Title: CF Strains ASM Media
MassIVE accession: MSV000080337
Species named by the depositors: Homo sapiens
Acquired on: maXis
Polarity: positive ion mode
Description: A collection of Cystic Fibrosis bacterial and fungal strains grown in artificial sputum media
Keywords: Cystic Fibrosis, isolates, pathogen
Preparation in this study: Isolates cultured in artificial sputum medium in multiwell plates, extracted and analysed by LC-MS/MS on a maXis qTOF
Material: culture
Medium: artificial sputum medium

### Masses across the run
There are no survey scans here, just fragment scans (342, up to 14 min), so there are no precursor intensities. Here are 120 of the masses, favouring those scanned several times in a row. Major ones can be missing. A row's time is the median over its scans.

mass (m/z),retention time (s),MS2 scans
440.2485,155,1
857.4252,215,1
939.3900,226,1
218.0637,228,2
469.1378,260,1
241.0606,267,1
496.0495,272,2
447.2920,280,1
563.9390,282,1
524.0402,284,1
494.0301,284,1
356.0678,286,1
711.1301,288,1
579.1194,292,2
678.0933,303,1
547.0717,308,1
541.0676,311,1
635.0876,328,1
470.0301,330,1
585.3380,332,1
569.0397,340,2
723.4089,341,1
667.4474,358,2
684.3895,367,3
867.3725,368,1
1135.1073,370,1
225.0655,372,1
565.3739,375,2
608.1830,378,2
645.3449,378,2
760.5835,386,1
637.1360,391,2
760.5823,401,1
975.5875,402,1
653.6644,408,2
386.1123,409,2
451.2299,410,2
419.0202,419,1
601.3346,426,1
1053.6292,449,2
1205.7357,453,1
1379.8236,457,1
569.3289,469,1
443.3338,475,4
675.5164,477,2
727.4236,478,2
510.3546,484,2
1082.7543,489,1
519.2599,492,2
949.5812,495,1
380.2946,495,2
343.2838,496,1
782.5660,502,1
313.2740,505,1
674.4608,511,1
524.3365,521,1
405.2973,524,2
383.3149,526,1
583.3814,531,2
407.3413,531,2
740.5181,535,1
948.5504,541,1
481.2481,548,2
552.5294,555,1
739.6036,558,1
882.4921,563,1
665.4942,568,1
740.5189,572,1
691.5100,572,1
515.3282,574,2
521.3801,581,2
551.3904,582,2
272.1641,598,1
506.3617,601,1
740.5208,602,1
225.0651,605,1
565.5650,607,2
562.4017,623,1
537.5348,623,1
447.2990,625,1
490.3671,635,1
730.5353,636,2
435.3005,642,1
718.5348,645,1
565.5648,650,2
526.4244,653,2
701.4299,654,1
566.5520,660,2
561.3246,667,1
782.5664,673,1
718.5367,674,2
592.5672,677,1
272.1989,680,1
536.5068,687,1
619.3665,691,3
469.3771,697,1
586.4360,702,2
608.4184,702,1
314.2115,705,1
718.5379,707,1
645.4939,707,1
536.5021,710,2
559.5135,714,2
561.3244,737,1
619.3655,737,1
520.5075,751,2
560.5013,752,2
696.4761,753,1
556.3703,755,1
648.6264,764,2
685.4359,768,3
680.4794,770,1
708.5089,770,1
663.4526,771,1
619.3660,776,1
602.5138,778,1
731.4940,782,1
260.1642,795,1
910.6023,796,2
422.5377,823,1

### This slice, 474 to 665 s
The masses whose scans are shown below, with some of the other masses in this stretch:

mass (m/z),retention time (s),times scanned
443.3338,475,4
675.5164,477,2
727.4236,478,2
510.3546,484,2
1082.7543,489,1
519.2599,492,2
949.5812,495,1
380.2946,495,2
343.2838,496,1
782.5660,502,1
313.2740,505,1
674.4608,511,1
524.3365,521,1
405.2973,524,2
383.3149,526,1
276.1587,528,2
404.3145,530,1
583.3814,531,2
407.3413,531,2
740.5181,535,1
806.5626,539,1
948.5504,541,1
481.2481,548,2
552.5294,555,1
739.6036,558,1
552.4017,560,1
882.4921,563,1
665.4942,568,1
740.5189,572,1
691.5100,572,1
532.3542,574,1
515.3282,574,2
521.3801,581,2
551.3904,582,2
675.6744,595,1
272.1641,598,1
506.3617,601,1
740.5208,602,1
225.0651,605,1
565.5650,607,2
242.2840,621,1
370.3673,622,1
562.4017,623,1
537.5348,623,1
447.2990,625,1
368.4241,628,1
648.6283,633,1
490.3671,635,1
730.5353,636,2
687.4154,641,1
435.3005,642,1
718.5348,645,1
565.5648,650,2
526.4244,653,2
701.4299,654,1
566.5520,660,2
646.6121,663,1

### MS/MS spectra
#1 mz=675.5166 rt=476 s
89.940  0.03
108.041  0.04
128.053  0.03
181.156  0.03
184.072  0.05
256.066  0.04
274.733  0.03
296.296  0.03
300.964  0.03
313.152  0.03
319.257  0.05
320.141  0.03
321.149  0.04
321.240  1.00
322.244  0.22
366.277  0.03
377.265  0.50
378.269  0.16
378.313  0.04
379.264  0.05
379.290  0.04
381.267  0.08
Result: Best ion formula, uncertain: C39H72NaO7+.
Peak formulas, by exact mass:
  377.265 = C21H38NaO4+

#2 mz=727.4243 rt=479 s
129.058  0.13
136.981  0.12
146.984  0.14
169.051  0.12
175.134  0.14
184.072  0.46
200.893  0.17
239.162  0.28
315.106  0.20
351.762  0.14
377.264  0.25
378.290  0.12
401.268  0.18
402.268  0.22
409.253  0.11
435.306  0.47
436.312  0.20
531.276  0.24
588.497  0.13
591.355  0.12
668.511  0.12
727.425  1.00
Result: No annotation.

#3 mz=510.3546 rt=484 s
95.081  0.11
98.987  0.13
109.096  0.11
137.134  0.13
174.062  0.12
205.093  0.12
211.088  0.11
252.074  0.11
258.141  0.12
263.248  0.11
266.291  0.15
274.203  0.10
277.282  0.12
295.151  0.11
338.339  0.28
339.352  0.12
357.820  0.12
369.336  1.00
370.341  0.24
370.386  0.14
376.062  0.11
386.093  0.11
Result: Best ion formula, uncertain: C25H53NO7P+.
Peak formulas, by exact mass:
  369.336 = C23H45O3+ loss of C2H8NO4P
  338.339 = C22H44NO+ loss of C3H9O6P
  274.203 = C14H28NO4+

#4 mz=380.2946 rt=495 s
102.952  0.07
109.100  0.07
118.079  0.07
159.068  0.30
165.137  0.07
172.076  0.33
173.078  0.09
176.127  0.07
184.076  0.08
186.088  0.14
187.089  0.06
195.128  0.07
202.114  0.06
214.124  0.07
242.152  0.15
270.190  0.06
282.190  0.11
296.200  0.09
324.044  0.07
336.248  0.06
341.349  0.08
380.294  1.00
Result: Best ion formula, uncertain: C26H38NO+. This scan alone may not settle the call.

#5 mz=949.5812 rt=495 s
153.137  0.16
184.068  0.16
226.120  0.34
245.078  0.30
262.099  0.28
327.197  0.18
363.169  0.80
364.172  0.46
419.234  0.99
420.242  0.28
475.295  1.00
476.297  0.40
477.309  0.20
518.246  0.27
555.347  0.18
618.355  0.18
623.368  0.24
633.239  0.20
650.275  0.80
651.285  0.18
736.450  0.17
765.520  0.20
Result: Best ion formula, uncertain: C56H87O8P2+. Another ion of the same compound would help confirm this.

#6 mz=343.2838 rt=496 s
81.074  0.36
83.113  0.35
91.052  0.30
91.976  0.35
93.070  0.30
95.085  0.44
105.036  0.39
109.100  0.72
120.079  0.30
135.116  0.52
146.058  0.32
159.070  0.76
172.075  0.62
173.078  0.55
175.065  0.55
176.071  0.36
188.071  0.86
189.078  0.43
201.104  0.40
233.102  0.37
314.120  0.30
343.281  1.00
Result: Small ions: 95.085 C7H11+, 93.070 C7H9+.

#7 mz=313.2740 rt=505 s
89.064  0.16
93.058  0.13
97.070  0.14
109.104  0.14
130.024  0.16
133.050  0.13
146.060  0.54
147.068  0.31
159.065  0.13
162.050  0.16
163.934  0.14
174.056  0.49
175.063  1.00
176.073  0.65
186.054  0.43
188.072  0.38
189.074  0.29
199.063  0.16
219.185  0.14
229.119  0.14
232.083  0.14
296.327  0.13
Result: Best ion formula, uncertain: C19H37O3+. This spectrum alone may not be enough to confirm it. Much of the strong signal is not assigned to this ion.

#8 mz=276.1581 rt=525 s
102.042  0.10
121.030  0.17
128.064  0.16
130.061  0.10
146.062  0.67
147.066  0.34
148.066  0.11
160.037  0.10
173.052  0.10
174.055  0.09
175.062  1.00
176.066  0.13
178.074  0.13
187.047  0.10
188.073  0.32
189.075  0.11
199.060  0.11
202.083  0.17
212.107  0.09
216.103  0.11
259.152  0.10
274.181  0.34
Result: Ion C16H22NO3+, likely [M+H]+ of C16H21NO3; structure open. Much of the strong signal is not assigned to this ion.

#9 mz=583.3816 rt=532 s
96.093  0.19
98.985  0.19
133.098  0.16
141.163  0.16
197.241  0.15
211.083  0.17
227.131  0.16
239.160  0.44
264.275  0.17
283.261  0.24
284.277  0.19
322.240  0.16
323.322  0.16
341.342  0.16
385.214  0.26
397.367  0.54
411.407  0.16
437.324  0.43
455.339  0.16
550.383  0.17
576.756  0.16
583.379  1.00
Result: Precursor loses C6H10O4 to 437.324. Small ions: 141.163 C10H21+.

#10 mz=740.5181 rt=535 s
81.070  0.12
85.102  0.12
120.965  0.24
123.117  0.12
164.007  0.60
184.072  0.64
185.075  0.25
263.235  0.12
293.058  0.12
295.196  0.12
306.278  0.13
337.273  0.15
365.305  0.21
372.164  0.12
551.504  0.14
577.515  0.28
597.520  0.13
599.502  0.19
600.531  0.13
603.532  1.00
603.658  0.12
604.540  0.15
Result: Best ion formula, uncertain: C39H76NNaO8P+.
Peak formulas, by exact mass:
  603.532 = C37H72NaO4+ loss of C2H4NO4P
  600.531 = C37H71NNaO3+ loss of C2H5O5P
  599.502 = C37H68NaO4+ loss of C2H8NO4P
  597.520 = C38H70NaO3+ loss of CH6NO5P
  123.117 = C9H15+
  85.102 = C6H13+
  81.070 = C6H9+

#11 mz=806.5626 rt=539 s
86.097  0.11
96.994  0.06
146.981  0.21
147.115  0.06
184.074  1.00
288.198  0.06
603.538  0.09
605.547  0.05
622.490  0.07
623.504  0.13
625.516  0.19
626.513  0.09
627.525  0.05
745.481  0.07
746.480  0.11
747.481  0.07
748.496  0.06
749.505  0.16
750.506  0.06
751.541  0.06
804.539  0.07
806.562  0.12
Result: Ion C46H81NO8P+, likely [M+H]+ of C46H80NO8P; structure open. This scan alone may not settle the call.
Peak formulas, by exact mass:
  806.562 = C46H81NO8P+ (precursor)
  750.506 = C42H73NO8P+ loss of C4H8
  749.505 = C43H74O8P+ loss of C3H7N
  748.496 = C42H71NO8P+ loss of C4H10
  288.198 = C18H26NO2+
  184.074 = C5H15NO4P+
  86.097 = C5H12N+

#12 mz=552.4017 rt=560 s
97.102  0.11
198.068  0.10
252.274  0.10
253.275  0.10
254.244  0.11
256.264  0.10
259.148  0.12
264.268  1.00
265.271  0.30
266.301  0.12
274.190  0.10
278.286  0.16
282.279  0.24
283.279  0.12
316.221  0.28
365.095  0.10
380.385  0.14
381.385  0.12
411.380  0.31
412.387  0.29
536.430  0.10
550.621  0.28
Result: LPE 23:0, C28H58NO7P, [M+H]+; lysophosphatidylethanolamine by its class-specific fragments. The spectrum gives chain length, not branching or attachment site.
Peak formulas, by exact mass:
  411.380 = C26H51O3+ loss of C2H8NO4P
  282.279 = C18H36NO+
  278.286 = C19H36N+
  264.268 = C18H34N+
  256.264 = C16H34NO+
  97.102 = C7H13+

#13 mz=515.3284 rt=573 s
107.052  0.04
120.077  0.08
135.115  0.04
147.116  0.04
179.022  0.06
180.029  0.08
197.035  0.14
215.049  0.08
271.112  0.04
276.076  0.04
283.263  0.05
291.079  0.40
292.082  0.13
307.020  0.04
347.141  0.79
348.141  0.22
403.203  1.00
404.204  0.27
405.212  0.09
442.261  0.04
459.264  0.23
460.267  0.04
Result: Ion C31H48O4P+, likely [M+H]+ of C31H47O4P; structure open.
Peak formulas, by exact mass:
  459.264 = C27H40O4P+ loss of C4H8
  403.203 = C23H32O4P+ loss of C8H16
  347.141 = C19H24O4P+ loss of C12H24
  291.079 = C15H16O4P+
  271.112 = C20H15O+
  197.035 = C9H10O3P+
  147.116 = C11H15+
Ranked candidates for C31H47O4P [M+H]+:
  CC(=O)CP(=O)(Oc1ccc(C(C)(C)C)cc1C(C)(C)C)Oc1ccc(C(C)(C)C)cc1C(C)(C)C (in silico): 0.06
  CC(C)(C)c1cc2c(c(C(C)(C)C)c1)OP(=O)(O)Oc1c(cc(C(C)(C)C)cc1C(C)(C)C)CCC2: 0.06
  not listed: 0.88

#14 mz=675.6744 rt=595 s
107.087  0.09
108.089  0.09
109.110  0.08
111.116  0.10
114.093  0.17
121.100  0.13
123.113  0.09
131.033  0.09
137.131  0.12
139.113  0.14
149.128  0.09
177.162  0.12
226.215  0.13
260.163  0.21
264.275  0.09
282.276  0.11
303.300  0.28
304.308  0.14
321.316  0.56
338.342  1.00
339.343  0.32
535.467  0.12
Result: Composition C44H87N2O2+; not identified further. This scan alone may not settle the call.
Peak formulas, by exact mass:
  338.342 = C22H44NO+
  321.316 = C22H41O+
  303.300 = C17H39N2O2+
  226.215 = C14H28NO+
  149.128 = C6H17N2O2+
  139.113 = C9H15O+
  137.131 = C10H17+
  121.100 = C9H13+
  114.093 = C6H12NO+
  111.116 = C8H15+

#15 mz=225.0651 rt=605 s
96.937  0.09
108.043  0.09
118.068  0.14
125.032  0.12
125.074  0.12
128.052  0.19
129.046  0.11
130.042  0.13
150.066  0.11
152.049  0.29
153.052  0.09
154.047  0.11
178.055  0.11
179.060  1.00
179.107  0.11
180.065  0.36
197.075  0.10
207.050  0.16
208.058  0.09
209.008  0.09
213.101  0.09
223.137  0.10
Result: Tentatively phenazine-1-carboxylic acid, O=C(O)c1cccc2nc3ccccc3nc12 (C13H8N2O2, [M+H]+). Much of the strong signal is not assigned to this ion.

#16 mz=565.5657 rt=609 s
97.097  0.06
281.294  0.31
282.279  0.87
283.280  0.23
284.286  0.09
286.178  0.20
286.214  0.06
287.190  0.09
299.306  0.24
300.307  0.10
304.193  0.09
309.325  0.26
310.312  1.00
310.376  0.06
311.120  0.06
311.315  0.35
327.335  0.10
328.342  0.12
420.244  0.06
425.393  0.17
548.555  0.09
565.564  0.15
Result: Tentatively N-[2-(hexadecanoylamino)ethyl]octadecanamide, CCCCCCCCCCCCCCCCCC(=O)NCCNC(=O)CCCCCCCCCCCCCCC or a related isomer (C36H72N2O2, [M+H]+). This scan alone may not settle the call.
Peak formulas, by exact mass:
  565.564 = C36H73N2O2+ (precursor)
  327.335 = C20H43N2O+
  310.312 = C20H40NO+
  309.325 = C20H41N2+
  299.306 = C18H39N2O+
  282.279 = C18H36NO+
  281.294 = C18H37N2+

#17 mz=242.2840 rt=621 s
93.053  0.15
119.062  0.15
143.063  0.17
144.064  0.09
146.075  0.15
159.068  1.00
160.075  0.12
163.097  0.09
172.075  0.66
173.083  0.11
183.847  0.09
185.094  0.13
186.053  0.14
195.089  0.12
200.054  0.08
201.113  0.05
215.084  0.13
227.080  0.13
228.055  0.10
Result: Best ion formula, uncertain: C16H36N+. Much of the strong signal is not assigned to this ion.

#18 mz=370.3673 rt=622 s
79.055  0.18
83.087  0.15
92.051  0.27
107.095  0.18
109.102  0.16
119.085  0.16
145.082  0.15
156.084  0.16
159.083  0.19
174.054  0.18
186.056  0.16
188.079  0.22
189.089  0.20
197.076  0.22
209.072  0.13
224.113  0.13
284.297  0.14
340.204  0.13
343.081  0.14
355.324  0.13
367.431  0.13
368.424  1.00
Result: Small ions: 119.085 C9H11+, 109.102 C8H13+, 92.051 C6H6N+, 79.055 C6H7+.

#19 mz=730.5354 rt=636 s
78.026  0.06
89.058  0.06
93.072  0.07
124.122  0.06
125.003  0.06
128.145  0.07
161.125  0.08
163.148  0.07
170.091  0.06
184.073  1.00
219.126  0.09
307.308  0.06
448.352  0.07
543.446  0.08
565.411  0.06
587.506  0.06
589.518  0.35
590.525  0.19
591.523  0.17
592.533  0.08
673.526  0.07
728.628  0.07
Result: Best ion formula, uncertain: C40H77NO8P+. Class: Glycerophospholipids.
Peak formulas, by exact mass:
  592.533 = C37H70NO4+ loss of C3H7O4P
  590.525 = C34H73NO4P+ loss of C6H4O4
  589.518 = C38H69O4+ loss of C2H8NO4P
  587.506 = C38H67O4+
  448.352 = C24H51NO4P+
  184.073 = C5H15NO4P+
  163.148 = C12H19+

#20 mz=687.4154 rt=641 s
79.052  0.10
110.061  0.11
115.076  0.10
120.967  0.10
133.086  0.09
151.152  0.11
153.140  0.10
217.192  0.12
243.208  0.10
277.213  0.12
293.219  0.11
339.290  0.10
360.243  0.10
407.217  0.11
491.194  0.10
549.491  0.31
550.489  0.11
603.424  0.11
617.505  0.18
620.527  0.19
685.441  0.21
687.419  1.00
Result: Small ions: 115.076 C6H11O2+, 110.061 C6H8NO+.

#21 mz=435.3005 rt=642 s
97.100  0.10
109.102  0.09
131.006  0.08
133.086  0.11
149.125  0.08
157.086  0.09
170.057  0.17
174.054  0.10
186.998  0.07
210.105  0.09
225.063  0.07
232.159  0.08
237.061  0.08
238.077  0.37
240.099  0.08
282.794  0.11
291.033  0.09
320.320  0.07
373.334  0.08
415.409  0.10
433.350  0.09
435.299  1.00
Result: Small ions: 109.102 C8H13+.

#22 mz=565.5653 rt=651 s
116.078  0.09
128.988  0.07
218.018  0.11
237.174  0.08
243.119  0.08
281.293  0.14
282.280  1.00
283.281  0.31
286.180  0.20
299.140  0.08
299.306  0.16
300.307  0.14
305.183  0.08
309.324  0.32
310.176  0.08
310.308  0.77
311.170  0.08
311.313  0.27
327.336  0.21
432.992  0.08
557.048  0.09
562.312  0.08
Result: Best ion formula, uncertain: C36H73N2O2+.
Peak formulas, by exact mass:
  327.336 = C20H43N2O+
  310.308 = C20H40NO+
  309.324 = C20H41N2+
  299.306 = C18H39N2O+
  282.280 = C18H36NO+
  281.293 = C18H37N2+
Ranked candidates for C36H72N2O2 [M+H]+:
  N-[2-(hexadecanoylamino)ethyl]octadecanamide, CCCCCCCCCCCCCCCCCC(=O)NCCNC(=O)CCCCCCCCCCCCCCC: 0.20
  N-[4-(hexadecanoylamino)butyl]hexadecanamide, CCCCCCCCCCCCCCCC(=O)NCCCCNC(=O)CCCCCCCCCCCCCCC: 0.08
  not listed: 0.72

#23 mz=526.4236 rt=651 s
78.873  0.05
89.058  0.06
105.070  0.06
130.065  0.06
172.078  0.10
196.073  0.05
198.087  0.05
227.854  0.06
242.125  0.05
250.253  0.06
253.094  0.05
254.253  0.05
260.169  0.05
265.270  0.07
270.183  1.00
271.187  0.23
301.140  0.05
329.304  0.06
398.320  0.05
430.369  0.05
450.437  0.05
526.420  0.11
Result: Small ions: 130.065 C9H8N+, 105.070 C8H9+.

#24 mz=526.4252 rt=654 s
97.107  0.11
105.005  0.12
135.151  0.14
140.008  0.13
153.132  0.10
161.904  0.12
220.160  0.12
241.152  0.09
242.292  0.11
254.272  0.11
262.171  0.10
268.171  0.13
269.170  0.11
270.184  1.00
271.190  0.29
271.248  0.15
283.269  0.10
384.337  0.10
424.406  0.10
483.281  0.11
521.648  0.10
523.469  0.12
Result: Best ion formula, uncertain: C34H56NO3+.

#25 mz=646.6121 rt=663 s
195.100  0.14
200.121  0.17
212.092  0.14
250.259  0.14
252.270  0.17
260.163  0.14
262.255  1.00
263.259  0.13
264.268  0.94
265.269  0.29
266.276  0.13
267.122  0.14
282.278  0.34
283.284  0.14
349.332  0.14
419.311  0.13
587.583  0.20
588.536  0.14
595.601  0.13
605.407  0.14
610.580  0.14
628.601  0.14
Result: Fragments are those of a ceramide. Mass fits Cer 42:3;O2, C42H79NO3, as [M+H]+. Sum composition; the individual chains are not resolved.
Peak formulas, by exact mass:
  628.601 = C42H78NO2+ loss of H2O
  588.536 = C38H70NO3+ loss of C4H10
  282.278 = C18H36NO+
  264.268 = C18H34N+
  262.255 = C18H32N+
  252.270 = C17H34N+
  195.100 = C11H15O3+

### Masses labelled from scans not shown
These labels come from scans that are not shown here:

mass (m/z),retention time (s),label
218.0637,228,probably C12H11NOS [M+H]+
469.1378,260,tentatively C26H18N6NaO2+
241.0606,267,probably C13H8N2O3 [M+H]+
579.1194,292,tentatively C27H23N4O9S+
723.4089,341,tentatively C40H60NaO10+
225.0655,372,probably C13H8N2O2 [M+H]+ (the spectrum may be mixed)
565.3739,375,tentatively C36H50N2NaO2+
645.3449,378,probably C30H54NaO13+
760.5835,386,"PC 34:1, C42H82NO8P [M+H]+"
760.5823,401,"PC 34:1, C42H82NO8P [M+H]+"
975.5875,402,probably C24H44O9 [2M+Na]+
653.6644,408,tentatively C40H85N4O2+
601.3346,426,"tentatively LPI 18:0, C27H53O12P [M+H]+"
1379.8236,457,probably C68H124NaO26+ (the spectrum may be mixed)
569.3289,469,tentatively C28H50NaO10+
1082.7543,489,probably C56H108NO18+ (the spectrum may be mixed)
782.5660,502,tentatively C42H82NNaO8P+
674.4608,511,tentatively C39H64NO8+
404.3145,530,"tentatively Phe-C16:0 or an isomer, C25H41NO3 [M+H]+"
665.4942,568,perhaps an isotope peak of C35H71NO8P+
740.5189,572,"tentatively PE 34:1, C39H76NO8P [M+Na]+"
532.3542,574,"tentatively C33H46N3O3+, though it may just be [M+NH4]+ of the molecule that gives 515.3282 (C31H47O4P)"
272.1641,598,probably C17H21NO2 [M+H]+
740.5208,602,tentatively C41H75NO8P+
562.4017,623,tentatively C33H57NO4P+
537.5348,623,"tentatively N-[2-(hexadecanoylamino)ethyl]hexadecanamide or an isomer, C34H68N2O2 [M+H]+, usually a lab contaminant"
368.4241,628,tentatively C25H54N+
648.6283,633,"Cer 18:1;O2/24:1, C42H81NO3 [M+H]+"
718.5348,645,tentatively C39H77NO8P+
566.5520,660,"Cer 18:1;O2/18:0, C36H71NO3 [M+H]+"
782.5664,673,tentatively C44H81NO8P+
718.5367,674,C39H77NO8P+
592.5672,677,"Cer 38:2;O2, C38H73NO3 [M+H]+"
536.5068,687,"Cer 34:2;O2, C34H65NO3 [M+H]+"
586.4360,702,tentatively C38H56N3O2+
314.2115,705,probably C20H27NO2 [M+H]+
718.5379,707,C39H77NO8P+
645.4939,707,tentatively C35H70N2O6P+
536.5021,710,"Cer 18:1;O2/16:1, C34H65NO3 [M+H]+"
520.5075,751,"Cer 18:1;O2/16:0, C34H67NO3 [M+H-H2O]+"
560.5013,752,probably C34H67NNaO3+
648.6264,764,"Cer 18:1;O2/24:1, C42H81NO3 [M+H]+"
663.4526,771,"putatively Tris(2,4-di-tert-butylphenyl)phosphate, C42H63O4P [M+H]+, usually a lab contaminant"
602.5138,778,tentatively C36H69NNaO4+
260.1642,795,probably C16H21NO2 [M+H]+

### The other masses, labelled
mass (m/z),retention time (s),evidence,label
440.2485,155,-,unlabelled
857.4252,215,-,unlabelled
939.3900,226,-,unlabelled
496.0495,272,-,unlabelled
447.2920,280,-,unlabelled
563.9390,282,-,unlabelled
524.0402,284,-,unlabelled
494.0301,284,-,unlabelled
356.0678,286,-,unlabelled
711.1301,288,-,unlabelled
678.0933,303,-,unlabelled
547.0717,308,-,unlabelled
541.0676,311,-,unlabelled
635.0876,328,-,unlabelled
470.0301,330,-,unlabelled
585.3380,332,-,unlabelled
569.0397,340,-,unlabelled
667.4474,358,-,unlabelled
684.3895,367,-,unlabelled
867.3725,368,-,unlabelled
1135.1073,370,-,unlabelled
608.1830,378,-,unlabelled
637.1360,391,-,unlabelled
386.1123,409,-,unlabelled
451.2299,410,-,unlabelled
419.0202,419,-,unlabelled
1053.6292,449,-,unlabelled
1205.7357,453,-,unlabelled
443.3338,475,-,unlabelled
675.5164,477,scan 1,tentatively C39H72NaO7+
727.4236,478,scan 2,unlabelled
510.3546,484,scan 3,tentatively C25H53NO7P+
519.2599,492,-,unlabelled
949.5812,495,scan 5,tentatively C56H87O8P2+
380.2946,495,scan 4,tentatively C26H38NO+
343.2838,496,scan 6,unlabelled
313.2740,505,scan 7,tentatively C19H37O3+ (the spectrum may be mixed)
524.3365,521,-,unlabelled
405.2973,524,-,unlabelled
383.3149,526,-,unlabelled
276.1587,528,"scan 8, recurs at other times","probably C16H21NO3 [M+H]+ (the spectrum may be mixed) (perhaps background, or a peak's tail)"
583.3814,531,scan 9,unlabelled
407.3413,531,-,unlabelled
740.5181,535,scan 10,tentatively C39H76NNaO8P+
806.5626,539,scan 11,probably C46H80NO8P [M+H]+
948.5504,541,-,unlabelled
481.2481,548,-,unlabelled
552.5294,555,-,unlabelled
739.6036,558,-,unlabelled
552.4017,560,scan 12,"LPE 23:0, C28H58NO7P [M+H]+"
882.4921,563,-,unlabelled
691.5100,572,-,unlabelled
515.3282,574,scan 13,probably C31H47O4P [M+H]+
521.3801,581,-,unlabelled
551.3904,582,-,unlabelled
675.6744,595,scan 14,probably C44H87N2O2+
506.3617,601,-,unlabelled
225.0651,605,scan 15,"tentatively phenazine-1-carboxylic acid, C13H8N2O2 [M+H]+ (the spectrum may be mixed)"
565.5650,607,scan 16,"tentatively N-[2-(hexadecanoylamino)ethyl]octadecanamide or an isomer, C36H72N2O2 [M+H]+, usually a lab contaminant"
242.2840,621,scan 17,tentatively C16H36N+ (the spectrum may be mixed)
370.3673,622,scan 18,unlabelled
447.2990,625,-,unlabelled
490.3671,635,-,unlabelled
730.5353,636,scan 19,tentatively C40H77NO8P+
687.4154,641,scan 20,unlabelled
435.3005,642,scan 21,unlabelled
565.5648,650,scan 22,tentatively C36H73N2O2+
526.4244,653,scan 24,tentatively C34H56NO3+
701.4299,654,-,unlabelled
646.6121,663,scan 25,"Cer 42:3;O2, C42H79NO3 [M+H]+"
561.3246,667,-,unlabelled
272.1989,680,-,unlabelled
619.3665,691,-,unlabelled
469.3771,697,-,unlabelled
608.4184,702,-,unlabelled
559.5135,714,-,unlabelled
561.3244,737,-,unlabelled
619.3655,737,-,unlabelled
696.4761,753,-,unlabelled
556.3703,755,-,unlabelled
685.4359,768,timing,"probably [M+Na]+ of the molecule that gives 663.4526 (putatively Tris(2,4-di-tert-butylphenyl)phosphate), usually a lab contaminant"
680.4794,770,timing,"probably [M+NH4]+ of the molecule that gives 663.4526 (putatively Tris(2,4-di-tert-butylphenyl)phosphate), usually a lab contaminant"
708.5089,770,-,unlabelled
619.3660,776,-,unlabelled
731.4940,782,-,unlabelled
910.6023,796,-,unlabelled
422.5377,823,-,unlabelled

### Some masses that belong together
- At 771 s, 3 masses probably come from one molecule, putatively Tris(2,4-di-tert-butylphenyl)phosphate (C42H63O4P), usually a lab contaminant: 663.4526 [M+H]+, 685.4359 [M+Na]+ and 680.4794 [M+NH4]+.